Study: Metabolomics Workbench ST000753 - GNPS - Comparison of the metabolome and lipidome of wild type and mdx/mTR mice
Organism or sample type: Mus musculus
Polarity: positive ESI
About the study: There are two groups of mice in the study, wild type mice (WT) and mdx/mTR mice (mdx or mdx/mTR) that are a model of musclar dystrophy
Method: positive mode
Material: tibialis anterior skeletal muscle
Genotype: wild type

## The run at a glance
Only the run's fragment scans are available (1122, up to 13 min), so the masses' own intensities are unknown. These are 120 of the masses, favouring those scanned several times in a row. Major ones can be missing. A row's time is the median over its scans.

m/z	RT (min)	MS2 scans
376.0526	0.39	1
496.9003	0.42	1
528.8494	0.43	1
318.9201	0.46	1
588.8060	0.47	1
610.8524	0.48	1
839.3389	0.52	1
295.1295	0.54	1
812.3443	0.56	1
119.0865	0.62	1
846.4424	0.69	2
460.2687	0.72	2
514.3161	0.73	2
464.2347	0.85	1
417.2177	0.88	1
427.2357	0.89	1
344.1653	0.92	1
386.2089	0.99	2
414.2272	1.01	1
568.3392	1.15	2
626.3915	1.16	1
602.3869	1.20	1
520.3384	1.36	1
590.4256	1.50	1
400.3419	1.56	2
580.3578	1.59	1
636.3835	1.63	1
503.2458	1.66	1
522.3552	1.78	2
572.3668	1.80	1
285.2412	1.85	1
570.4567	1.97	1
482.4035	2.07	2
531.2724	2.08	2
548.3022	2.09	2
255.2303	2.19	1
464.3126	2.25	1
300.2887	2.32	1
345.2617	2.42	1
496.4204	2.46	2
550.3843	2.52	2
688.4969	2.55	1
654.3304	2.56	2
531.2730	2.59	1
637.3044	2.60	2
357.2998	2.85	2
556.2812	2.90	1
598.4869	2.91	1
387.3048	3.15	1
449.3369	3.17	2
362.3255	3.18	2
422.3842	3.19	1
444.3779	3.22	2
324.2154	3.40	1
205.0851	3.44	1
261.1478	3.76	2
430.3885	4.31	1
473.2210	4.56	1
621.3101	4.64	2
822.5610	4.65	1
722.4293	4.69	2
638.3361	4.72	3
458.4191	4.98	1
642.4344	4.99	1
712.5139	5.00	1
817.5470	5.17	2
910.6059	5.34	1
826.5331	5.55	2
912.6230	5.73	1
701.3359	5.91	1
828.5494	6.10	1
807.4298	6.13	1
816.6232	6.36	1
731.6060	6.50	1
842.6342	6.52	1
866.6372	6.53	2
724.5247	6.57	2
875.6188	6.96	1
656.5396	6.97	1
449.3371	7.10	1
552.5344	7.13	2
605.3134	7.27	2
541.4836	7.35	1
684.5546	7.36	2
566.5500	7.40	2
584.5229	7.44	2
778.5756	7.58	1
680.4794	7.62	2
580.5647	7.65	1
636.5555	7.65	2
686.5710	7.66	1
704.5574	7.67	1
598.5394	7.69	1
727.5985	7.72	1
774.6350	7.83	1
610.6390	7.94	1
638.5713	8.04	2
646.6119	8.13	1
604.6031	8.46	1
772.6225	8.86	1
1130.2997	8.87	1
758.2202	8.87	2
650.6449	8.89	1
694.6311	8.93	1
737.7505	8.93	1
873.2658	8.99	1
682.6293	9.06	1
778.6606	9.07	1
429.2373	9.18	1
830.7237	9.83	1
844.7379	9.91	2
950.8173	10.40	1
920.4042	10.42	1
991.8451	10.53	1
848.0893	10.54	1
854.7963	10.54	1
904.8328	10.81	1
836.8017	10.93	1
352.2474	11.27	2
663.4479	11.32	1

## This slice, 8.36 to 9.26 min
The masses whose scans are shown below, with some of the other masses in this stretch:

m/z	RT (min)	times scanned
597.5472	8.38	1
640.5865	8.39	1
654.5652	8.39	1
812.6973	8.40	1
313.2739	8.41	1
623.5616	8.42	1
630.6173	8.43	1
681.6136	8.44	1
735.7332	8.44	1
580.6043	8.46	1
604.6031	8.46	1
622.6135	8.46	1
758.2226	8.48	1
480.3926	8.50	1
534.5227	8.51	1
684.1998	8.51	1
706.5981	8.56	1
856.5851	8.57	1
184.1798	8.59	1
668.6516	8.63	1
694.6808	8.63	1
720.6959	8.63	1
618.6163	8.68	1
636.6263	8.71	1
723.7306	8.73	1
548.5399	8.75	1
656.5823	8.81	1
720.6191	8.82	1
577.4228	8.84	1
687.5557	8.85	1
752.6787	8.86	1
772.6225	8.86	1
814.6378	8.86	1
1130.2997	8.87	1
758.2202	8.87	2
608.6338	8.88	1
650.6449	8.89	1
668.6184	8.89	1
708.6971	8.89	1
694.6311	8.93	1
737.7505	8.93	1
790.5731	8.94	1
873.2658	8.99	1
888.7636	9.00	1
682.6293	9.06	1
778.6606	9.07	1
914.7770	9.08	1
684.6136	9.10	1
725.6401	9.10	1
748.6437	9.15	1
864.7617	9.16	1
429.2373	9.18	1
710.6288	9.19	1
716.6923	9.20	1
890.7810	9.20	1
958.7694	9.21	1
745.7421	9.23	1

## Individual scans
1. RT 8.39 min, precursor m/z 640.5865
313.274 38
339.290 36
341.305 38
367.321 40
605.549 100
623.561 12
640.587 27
diacylglycerol; DG 36:1; C39H74O5; [M+NH4]+.
Fragment ions:
640.587 precursor
623.561 C39H75O5+ (loss of NH3)
605.549 C39H73O4+ (loss of H2O + NH3)
367.321 C23H43O3+
341.305 C21H41O3+
339.290 C21H39O3+
313.274 C19H37O3+

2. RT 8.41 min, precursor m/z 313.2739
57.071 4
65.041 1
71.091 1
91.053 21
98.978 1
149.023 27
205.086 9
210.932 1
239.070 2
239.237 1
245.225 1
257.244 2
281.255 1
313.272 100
Fragments with one fitting formula: 91.053 C7H7+, 57.071 C4H9+.

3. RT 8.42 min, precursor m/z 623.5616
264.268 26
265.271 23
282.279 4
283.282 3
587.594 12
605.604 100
Elutes with scan 1, and together they fit one molecule, C39H74O5, as [M+NH4]+ there and [M+H]+ here. So this ion is probably C39H75O5+.

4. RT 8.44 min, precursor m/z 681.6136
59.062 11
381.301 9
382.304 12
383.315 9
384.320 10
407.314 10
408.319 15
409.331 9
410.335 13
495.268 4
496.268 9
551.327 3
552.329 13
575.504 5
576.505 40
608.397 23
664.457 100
Ion formula C41H81N2O5+; adduct and structure open. This ion alone may not settle the call. Much of the strong signal is not assigned to this ion.

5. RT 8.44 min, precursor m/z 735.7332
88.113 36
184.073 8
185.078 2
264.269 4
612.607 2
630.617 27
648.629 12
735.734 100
Fragments with one fitting formula: 88.113 C5H14N+. Ranked ion formulas (unconfirmed): C47H95N2O3+, score 0.13.

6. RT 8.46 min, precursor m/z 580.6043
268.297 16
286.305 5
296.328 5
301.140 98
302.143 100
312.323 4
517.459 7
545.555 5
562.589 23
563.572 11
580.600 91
Likely formula C38H77NO2 ([M+H]+, ion C38H78NO2+).

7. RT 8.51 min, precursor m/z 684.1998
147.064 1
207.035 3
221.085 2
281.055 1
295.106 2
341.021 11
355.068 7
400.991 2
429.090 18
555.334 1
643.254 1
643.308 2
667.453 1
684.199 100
Likely siloxane background ion. (p = 0.95)

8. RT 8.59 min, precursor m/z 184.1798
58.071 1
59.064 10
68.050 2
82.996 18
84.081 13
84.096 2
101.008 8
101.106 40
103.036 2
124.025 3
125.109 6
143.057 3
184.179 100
Fragments with one fitting formula: 84.081 C5H10N+, 68.050 C4H6N+.

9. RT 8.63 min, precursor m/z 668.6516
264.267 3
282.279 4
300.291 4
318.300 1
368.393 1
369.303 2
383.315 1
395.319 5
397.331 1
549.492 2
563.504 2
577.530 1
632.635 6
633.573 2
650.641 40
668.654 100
Best ion formula, uncertain: C42H86NO4+. The call may need more than this one scan. (p = 0.54).
Fragment ions:
668.654 precursor
650.641 C42H84NO3+ (loss of H2O)
632.635 C42H82NO2+ (loss of 2 H2O)
300.291 C18H38NO2+
282.279 C18H36NO+
264.267 C18H34N+

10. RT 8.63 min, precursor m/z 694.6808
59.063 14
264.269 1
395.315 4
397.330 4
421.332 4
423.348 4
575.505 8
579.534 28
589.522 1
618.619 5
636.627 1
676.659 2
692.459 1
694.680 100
Likely inorganic or metal-containing ion. A better scan would help confirm this. (p = 0.78)

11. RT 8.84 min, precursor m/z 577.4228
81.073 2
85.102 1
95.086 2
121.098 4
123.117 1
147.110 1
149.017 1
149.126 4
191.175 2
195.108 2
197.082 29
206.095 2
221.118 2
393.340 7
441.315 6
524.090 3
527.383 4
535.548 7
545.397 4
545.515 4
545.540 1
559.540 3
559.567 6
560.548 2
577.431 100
Mass differences fit CH4O to 545.397. Fragments with one fitting formula: 95.086 C7H11+.

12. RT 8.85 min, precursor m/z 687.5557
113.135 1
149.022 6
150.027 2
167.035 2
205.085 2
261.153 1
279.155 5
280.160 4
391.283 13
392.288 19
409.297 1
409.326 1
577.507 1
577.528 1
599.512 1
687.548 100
Best ion formula, uncertain: C41H76NaO6+.
Fragment ions:
687.548 precursor
577.528 C39H70NaO+ (loss of C2H6O5)
409.297 C24H41O5+
279.155 C14H24NaO4+
205.085 C12H13O3+
149.022 C8H5O3+

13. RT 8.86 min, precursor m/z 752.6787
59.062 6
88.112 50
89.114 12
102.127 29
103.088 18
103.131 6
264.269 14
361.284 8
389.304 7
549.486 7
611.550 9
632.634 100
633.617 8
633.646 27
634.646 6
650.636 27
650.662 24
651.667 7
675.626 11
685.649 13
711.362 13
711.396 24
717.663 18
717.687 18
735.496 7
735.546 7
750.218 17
Fragments with one fitting formula: 102.127 C6H16N+, 88.112 C5H14N+.

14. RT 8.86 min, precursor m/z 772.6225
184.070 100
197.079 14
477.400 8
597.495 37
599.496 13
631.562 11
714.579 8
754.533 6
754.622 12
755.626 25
Best ion formula, uncertain: C44H87NO7P+.

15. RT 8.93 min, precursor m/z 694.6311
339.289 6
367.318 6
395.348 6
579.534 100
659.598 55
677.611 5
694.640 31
Likely formula C43H80O5 ([M+NH4]+, ion C43H84NO5+). (p = 0.87). Likely class: Glycerolipids.
Fragment ions:
694.640 precursor
677.611 C43H81O5+ (loss of NH3)
659.598 C43H79O4+ (loss of H2O + NH3)
579.534 C37H71O4+ (loss of C6H13NO)
367.318 C23H43O3+
339.289 C21H39O3+

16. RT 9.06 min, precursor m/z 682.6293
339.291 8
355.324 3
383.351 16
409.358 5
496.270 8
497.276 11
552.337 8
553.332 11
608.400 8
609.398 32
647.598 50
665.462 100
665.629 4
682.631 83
Ion formula C42H84NO5+; adduct and structure open.

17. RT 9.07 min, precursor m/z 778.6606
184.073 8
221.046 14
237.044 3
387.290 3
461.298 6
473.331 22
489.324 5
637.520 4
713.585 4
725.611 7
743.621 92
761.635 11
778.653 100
Mass differences fit NH3 to 761.635, H2O + NH3 to 743.621.

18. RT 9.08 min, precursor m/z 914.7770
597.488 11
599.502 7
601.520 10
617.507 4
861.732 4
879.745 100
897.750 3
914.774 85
Best ion formula, uncertain: C57H104NO7+.
Fragment ions:
914.774 precursor
879.745 C57H99O6+ (loss of H2O + NH3)
601.520 C39H69O4+
599.502 C39H67O4+
597.488 C39H65O4+

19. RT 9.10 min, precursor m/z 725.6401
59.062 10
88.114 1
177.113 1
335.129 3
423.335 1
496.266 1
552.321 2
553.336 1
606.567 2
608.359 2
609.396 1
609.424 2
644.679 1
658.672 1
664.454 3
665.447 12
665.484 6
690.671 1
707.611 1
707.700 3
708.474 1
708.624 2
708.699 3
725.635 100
Ion formula C43H85N2O6+; adduct and structure open. This ion alone may not settle the call.

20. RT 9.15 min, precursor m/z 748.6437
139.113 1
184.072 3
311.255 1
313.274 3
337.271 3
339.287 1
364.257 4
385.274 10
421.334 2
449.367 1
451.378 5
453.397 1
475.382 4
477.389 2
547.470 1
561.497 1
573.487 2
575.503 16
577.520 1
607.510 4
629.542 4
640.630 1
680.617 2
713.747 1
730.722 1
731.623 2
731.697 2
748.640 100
Lipid: TG 43:3 (C46H82O6, [M+NH4]+).
Fragment ions:
748.640 precursor
680.617 C42H82NO5+ (loss of C4H4O)
577.520 C37H69O4+ (loss of C9H17NO2)
575.503 C37H67O4+ (loss of C9H19NO2)
573.487 C37H65O4+ (loss of C9H21NO2)
547.470 C35H63O4+
451.378 C28H51O4+
385.274 C25H37O3+
313.274 C19H37O3+
139.113 C9H15O+

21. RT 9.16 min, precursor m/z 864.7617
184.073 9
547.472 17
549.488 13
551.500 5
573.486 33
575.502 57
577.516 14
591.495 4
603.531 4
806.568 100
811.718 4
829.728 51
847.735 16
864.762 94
Best ion formula, uncertain: C53H102NO7+. A better scan would help confirm this. (p = 0.75).
Fragment ions:
864.762 precursor
847.735 C53H99O7+ (loss of NH3)
829.728 C53H97O6+ (loss of H2O + NH3)
591.495 C37H67O5+
577.516 C37H69O4+
575.502 C37H67O4+
551.500 C35H67O4+
549.488 C35H65O4+
547.472 C35H63O4+

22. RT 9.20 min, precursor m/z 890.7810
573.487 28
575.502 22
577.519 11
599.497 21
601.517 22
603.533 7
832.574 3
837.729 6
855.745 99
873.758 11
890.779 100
Likely formula C55H100O7 ([M+NH4]+, ion C55H104NO7+). (p = 0.96).
Fragment ions:
890.779 precursor
873.758 C55H101O7+ (loss of NH3)
855.745 C55H99O6+ (loss of H2O + NH3)
837.729 C55H97O5+ (loss of 2 H2O + NH3)
603.533 C39H71O4+
601.517 C39H69O4+
577.519 C37H69O4+
575.502 C37H67O4+
573.487 C37H65O4+

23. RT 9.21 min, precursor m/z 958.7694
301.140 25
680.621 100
Ion formula C56H105NNaO9+; adduct and structure open. This ion alone may not settle the call. (p = 0.92).
Fragment ions:
680.621 C42H82NO5+
301.140 C16H22NaO4+

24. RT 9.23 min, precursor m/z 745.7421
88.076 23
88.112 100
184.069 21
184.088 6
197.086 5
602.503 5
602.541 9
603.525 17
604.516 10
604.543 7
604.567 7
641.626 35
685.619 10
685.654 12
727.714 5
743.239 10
Fragments with one fitting formula: 88.112 C5H14N+, 88.076 C4H10NO+.

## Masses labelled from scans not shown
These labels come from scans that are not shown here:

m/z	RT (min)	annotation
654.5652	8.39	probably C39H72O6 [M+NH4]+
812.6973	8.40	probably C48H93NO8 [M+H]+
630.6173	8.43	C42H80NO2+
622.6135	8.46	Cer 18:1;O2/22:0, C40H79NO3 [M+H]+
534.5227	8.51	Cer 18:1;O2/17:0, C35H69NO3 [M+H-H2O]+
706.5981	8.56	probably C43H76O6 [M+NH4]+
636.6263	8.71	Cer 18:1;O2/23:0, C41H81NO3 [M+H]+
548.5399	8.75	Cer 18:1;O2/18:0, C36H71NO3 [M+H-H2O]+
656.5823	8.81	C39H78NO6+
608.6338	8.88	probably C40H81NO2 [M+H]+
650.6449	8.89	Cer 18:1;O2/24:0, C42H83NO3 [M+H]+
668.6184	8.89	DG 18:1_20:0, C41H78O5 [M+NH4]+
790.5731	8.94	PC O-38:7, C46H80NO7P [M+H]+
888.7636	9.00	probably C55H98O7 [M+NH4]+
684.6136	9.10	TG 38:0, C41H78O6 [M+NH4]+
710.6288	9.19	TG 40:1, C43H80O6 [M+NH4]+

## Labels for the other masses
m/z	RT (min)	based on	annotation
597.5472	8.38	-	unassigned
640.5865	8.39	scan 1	DG 36:1, C39H74O5 [M+NH4]+
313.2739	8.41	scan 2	unassigned
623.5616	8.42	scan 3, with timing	probably [M+H]+ of the molecule that gives 640.5865 (DG 36:1)
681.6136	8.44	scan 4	probably C41H81N2O5+ (the spectrum may be mixed)
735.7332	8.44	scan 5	unassigned
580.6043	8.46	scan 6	probably C38H77NO2 [M+H]+
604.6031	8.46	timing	probably [M+H-H2O]+ of the molecule that gives 622.6135 (Cer 18:1;O2/22:0)
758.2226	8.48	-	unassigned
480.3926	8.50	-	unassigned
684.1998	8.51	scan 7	probably a siloxane background ion
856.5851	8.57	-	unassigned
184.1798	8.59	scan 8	unassigned
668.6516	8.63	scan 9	tentatively C42H86NO4+
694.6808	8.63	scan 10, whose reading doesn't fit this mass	unassigned
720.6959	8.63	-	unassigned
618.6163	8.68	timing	probably [M+H-H2O]+ of the molecule that gives 636.6263 (Cer 18:1;O2/23:0)
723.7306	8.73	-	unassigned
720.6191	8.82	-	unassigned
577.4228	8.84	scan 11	unassigned
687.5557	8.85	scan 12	tentatively C41H76NaO6+
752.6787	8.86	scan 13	unassigned
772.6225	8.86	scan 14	tentatively C44H87NO7P+
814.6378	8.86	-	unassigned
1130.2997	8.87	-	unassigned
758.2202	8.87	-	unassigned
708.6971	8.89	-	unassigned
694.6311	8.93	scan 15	probably C43H80O5 [M+NH4]+
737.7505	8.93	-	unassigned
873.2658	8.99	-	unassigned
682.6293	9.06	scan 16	probably C42H84NO5+
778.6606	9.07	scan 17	unassigned
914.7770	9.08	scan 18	tentatively C57H104NO7+
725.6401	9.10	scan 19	probably C43H85N2O6+
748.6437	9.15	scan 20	TG 43:3, C46H82O6 [M+NH4]+
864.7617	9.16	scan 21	tentatively C53H102NO7+
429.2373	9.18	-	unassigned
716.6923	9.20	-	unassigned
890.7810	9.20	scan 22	probably C55H100O7 [M+NH4]+
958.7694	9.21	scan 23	probably C56H105NNaO9+
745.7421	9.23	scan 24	unassigned

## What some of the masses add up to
- At 8.39 min, 2 masses probably come from one molecule, DG 36:1 (C39H74O5): 640.5865 [M+NH4]+ and 623.5616 [M+H]+.
- At 8.46 min, 2 masses probably come from one molecule, Cer 18:1;O2/22:0 (C40H79NO3): 622.6135 [M+H]+ and 604.6031 [M+H-H2O]+.
- At 8.71 min, 2 masses probably come from one molecule, Cer 18:1;O2/23:0 (C41H81NO3): 636.6263 [M+H]+ and 618.6163 [M+H-H2O]+.